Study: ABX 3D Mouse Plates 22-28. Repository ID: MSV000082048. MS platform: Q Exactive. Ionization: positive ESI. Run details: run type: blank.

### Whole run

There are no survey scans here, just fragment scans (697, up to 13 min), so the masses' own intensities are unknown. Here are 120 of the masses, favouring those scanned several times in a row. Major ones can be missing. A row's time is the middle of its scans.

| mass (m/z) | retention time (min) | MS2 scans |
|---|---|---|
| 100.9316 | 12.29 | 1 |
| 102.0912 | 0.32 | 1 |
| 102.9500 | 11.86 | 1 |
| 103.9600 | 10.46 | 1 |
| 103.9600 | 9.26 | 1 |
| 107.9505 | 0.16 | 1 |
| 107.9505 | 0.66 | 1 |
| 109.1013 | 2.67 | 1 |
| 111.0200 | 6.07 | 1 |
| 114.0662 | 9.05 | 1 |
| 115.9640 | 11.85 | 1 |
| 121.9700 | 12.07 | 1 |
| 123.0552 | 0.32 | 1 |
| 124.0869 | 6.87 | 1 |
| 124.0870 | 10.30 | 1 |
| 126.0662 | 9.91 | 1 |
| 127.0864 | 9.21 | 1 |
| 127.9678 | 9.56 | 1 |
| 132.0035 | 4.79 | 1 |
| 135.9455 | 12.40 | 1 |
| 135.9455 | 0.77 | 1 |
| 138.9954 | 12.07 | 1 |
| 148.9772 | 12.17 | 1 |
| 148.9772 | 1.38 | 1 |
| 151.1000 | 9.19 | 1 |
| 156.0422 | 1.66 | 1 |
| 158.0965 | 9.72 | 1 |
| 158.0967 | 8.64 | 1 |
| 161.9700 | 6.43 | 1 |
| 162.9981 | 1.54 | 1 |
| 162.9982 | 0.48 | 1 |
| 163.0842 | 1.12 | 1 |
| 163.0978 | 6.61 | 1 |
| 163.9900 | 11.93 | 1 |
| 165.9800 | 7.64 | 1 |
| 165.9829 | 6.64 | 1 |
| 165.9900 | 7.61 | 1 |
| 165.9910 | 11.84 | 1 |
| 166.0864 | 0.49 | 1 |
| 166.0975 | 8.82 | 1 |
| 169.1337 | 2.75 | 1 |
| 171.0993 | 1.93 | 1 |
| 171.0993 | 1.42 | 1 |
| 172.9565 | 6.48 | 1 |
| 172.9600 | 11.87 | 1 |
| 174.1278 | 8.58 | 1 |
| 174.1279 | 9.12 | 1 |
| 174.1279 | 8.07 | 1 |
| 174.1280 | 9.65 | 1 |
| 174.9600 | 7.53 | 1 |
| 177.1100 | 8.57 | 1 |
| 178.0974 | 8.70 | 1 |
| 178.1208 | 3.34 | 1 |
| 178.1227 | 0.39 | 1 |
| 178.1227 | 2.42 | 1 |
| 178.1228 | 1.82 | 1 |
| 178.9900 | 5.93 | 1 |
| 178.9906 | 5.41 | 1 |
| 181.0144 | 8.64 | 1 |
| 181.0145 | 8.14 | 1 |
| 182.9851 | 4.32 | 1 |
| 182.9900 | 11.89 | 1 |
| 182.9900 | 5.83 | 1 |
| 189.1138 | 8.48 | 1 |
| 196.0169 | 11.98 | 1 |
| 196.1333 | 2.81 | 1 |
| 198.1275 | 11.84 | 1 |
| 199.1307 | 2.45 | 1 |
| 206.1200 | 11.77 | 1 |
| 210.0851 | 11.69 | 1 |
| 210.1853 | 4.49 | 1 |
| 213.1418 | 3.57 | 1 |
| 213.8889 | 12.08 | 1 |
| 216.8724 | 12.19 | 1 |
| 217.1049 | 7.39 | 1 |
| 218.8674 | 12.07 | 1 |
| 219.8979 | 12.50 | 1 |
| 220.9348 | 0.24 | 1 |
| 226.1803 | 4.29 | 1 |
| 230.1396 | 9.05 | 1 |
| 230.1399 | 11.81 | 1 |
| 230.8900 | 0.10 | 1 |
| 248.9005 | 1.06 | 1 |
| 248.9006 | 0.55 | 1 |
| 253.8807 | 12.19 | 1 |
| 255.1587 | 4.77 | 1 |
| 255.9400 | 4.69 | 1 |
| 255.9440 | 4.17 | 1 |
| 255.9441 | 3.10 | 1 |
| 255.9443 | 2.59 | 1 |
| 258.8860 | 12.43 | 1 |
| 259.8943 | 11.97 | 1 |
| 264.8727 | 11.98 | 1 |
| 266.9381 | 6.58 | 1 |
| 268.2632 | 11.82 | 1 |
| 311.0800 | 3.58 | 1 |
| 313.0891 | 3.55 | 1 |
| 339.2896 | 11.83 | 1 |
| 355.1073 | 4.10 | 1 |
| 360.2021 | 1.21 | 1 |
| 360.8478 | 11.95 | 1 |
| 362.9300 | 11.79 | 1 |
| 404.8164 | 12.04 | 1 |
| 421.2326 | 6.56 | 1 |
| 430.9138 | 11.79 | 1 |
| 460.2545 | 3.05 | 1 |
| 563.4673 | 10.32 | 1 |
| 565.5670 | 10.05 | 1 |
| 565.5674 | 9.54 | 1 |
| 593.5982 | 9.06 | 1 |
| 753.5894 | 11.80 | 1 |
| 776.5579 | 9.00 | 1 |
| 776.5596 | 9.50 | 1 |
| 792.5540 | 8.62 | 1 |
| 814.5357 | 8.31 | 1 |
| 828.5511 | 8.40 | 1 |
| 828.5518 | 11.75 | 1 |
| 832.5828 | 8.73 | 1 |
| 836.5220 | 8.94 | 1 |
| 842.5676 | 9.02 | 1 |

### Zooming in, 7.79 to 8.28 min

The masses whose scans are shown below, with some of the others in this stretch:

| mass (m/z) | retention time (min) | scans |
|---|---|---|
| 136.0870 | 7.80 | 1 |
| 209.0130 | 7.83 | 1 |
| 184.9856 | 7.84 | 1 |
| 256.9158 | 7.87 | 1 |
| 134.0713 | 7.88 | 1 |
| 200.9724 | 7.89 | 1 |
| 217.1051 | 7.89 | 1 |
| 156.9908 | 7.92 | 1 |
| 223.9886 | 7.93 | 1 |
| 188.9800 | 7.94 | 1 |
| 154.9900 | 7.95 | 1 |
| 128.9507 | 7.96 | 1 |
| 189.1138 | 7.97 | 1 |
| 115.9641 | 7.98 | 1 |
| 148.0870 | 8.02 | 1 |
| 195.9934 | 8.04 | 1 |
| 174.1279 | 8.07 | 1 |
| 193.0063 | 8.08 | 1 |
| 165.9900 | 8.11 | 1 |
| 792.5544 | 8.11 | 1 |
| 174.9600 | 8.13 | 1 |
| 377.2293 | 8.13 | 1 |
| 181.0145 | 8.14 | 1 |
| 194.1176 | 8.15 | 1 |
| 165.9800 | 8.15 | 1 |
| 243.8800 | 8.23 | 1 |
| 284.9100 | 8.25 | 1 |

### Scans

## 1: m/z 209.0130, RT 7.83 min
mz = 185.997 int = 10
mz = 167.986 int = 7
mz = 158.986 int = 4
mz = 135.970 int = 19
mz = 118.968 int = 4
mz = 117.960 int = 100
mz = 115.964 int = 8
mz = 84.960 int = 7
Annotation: Likely inorganic or metal-containing ion. Confidence 0.80.

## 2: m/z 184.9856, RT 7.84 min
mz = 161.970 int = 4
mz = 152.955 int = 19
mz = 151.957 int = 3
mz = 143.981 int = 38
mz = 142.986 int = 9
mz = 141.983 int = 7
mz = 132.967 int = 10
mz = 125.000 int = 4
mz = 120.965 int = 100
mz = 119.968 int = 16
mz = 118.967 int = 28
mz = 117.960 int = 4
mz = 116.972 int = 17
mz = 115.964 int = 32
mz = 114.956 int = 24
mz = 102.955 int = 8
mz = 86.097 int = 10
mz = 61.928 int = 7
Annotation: Likely inorganic or metal-containing ion. Confidence 0.80.

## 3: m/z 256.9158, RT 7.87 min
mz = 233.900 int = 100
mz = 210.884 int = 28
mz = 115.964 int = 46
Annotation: Likely inorganic or metal-containing ion. Confidence 0.80.

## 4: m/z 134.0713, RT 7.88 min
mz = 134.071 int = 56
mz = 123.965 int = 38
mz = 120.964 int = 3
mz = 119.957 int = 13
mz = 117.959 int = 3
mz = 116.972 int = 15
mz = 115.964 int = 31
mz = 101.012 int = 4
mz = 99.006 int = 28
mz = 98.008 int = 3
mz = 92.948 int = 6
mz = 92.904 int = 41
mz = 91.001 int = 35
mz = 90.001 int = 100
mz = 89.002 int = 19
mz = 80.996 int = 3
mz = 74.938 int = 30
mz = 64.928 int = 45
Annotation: Ion formula probably C7H8N3+. Another ion of the same compound would help confirm this. Much of the strong signal is not assigned to this ion.

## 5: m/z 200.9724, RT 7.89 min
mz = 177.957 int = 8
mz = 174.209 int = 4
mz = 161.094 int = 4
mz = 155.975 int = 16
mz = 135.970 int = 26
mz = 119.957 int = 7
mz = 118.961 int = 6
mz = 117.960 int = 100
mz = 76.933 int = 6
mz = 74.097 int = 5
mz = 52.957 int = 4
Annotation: Likely inorganic or metal-containing ion. Confidence 0.80.

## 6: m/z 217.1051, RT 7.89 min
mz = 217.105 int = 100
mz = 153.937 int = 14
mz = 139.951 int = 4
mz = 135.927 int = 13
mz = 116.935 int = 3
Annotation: Likely inorganic or metal-containing ion. This scan alone may not settle the call. Confidence 0.78.

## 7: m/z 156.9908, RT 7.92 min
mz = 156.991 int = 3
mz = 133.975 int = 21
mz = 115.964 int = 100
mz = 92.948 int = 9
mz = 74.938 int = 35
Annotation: Likely inorganic or metal-containing ion. Confidence 0.80.

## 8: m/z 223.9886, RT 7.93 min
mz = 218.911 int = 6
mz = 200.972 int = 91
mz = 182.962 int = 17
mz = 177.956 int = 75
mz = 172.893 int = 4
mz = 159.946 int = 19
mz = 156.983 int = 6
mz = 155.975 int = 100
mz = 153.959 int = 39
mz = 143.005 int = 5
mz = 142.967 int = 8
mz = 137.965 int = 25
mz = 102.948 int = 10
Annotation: Likely inorganic or metal-containing ion. Confidence 0.80.

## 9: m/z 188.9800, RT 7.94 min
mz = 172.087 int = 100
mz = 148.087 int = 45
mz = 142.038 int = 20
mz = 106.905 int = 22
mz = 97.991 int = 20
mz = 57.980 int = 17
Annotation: No confident match or formula.

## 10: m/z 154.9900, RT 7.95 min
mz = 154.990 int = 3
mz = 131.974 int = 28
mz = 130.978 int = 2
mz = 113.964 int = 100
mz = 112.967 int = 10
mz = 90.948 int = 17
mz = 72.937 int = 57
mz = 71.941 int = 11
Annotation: Likely inorganic or metal-containing ion. Confidence 0.80.

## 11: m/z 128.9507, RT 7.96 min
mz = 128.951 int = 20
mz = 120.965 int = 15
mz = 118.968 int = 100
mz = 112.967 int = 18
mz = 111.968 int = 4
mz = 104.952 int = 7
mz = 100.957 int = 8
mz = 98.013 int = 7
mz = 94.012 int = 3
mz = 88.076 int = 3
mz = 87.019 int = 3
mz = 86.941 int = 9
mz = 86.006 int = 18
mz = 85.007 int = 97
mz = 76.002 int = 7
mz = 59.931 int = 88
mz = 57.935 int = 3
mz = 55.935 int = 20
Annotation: Likely inorganic or metal-containing ion. Confidence 0.80.

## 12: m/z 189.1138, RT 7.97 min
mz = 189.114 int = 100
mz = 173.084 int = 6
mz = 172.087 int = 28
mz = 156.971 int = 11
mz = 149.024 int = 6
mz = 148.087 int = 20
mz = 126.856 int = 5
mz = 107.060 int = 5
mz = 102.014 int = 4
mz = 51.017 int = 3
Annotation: Composition C10H13N4+; not identified further. This scan alone may not settle the call. Confidence 0.98.
Peak assignments:
- 107.060 = C6H7N2+
- 148.087 = C8H10N3+
- 172.087 = C10H10N3+
- 189.114 = C10H13N4+ precursor

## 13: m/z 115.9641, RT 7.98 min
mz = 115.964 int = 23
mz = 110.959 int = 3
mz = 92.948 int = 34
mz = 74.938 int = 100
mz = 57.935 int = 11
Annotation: Likely inorganic or metal-containing ion. Confidence 0.80.

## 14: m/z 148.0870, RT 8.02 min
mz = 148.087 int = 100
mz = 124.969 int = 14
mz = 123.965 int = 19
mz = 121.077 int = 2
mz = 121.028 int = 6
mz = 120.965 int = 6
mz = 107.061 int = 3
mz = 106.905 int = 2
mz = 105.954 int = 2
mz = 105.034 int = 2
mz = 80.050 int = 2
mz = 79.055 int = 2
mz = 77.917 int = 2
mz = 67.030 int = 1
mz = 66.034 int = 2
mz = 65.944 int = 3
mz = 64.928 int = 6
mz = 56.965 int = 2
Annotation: Ion C8H10N3+, likely [M+H]+ of C8H9N3; structure open.

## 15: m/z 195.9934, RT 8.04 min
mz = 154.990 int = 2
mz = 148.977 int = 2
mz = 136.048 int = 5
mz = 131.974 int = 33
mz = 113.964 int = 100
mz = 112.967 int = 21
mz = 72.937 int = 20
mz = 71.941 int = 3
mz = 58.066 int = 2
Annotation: Likely inorganic or metal-containing ion. Confidence 0.80.

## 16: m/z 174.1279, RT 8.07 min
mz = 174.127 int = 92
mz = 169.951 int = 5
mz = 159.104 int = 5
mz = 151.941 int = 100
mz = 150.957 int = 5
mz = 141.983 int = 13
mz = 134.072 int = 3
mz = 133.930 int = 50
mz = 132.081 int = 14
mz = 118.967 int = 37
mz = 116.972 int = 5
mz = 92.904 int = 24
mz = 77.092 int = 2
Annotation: Ion formula probably C12H16N+. This scan alone may not settle the call. Much of the strong signal is not assigned to this ion.

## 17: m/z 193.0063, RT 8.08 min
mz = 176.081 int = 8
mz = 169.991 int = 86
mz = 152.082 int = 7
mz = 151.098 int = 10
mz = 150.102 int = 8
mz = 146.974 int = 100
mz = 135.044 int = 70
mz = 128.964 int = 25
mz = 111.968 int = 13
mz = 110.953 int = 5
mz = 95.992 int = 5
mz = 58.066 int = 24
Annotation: Likely iron adduct ion: FeC7H9N2O+. Confidence 0.68.

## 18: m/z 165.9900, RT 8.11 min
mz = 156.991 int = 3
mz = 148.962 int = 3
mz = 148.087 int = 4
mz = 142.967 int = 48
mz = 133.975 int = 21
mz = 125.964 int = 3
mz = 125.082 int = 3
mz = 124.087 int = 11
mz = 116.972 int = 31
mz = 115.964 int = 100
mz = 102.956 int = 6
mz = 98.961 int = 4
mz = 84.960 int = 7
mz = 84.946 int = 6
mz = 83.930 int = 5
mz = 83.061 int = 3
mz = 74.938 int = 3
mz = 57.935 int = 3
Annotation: Likely inorganic or metal-containing ion. Confidence 0.80.

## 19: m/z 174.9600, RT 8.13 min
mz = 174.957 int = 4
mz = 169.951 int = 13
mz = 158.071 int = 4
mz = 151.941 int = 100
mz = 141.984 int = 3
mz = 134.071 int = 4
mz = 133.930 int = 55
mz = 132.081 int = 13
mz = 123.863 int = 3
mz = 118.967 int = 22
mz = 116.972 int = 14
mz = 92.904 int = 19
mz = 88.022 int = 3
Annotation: Likely inorganic or metal-containing ion. Confidence 0.80.

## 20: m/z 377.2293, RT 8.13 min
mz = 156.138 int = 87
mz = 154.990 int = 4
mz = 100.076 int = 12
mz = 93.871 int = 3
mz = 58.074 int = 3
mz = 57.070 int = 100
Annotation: Unknown.

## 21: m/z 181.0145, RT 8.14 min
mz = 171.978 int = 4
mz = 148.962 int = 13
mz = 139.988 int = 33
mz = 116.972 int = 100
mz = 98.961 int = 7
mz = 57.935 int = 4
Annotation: Likely inorganic or metal-containing ion. Confidence 0.80.

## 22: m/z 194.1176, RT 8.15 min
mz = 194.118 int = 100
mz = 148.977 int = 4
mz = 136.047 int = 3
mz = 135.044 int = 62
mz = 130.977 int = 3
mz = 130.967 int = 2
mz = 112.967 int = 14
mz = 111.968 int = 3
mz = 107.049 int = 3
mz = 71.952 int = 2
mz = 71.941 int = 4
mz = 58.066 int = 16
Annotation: Tentatively (4-carboxyphenyl)methyl-trimethylazanium, C[N+](C)(C)Cc1ccc(C(=O)O)cc1 (C11H16NO2, [M]+). Confidence 0.52.
Possible structures for C11H16NO2 [M]+ (probability):
- (4-carboxyphenyl)methyl-trimethylazanium, C[N+](C)(C)Cc1ccc(C(=O)O)cc1, p=52%
- none of these, p=48%
Peak assignments:
- 58.066 = C3H8N+
- 107.049 = C7H7O+
- 135.044 = C8H7O2+
- 194.118 = C11H16NO2+ precursor

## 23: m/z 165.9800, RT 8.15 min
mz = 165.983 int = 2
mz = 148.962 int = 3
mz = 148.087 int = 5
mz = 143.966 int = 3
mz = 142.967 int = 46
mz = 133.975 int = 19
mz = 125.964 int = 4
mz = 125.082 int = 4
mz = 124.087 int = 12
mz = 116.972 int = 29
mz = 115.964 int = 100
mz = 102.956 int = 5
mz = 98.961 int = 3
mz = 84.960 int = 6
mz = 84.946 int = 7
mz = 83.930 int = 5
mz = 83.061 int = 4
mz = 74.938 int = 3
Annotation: Likely inorganic or metal-containing ion. Confidence 0.80.

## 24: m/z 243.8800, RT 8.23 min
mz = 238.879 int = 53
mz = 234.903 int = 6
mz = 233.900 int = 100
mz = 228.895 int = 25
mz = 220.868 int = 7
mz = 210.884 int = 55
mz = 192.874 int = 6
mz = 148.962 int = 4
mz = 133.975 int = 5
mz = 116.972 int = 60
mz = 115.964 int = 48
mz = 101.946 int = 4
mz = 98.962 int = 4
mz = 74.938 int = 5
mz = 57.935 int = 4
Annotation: Likely inorganic or metal-containing ion. Confidence 0.80.

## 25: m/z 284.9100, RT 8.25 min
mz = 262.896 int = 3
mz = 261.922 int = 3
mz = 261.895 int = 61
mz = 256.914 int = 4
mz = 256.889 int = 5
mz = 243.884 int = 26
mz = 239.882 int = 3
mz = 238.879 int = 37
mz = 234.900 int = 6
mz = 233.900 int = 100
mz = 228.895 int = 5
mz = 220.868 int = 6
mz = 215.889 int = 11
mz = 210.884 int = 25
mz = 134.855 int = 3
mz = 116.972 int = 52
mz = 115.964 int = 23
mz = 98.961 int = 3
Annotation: Likely inorganic or metal-containing ion. Confidence 0.80.

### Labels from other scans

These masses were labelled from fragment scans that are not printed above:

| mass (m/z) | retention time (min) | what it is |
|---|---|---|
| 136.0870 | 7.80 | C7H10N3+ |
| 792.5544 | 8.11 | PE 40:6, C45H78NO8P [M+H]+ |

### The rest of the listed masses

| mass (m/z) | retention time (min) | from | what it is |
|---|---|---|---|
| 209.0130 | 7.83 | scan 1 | probably an inorganic or metal-containing ion |
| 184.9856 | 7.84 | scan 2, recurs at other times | probably an inorganic or metal-containing ion (perhaps background, or a peak's tail) |
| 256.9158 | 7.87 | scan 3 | probably an inorganic or metal-containing ion |
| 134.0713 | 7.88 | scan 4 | tentatively C7H8N3+ (the spectrum may be mixed) |
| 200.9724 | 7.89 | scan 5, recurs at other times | probably an inorganic or metal-containing ion (perhaps background, or a peak's tail) |
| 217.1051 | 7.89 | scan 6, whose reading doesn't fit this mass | unassigned |
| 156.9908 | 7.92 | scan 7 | probably an inorganic or metal-containing ion |
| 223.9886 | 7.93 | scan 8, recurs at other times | probably an inorganic or metal-containing ion (perhaps background, or a peak's tail) |
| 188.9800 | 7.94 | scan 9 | unassigned |
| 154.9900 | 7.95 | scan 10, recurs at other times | probably an inorganic or metal-containing ion (perhaps background, or a peak's tail) |
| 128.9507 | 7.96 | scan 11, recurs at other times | probably an inorganic or metal-containing ion (perhaps background, or a peak's tail) |
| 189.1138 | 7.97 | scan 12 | probably C10H13N4+ |
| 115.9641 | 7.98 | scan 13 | probably an inorganic or metal-containing ion |
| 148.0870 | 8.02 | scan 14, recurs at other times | probably C8H9N3 [M+H]+ (perhaps background, or a peak's tail) |
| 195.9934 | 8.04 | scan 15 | probably an inorganic or metal-containing ion |
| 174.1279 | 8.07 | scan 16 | tentatively C12H16N+ (the spectrum may be mixed) |
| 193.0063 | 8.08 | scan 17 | probably an iron adduct ion |
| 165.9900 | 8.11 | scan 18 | probably an inorganic or metal-containing ion |
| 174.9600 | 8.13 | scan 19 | probably an inorganic or metal-containing ion |
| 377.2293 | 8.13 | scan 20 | unassigned |
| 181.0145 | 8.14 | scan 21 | probably an inorganic or metal-containing ion |
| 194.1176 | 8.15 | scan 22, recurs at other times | tentatively (4-carboxyphenyl)methyl-trimethylazanium, C11H16NO2 [M]+, usually a lab contaminant (perhaps background, or a peak's tail) |
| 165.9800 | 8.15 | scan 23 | probably an inorganic or metal-containing ion |
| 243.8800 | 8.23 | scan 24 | probably an inorganic or metal-containing ion |
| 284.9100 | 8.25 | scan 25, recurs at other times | probably an inorganic or metal-containing ion (perhaps background, or a peak's tail) |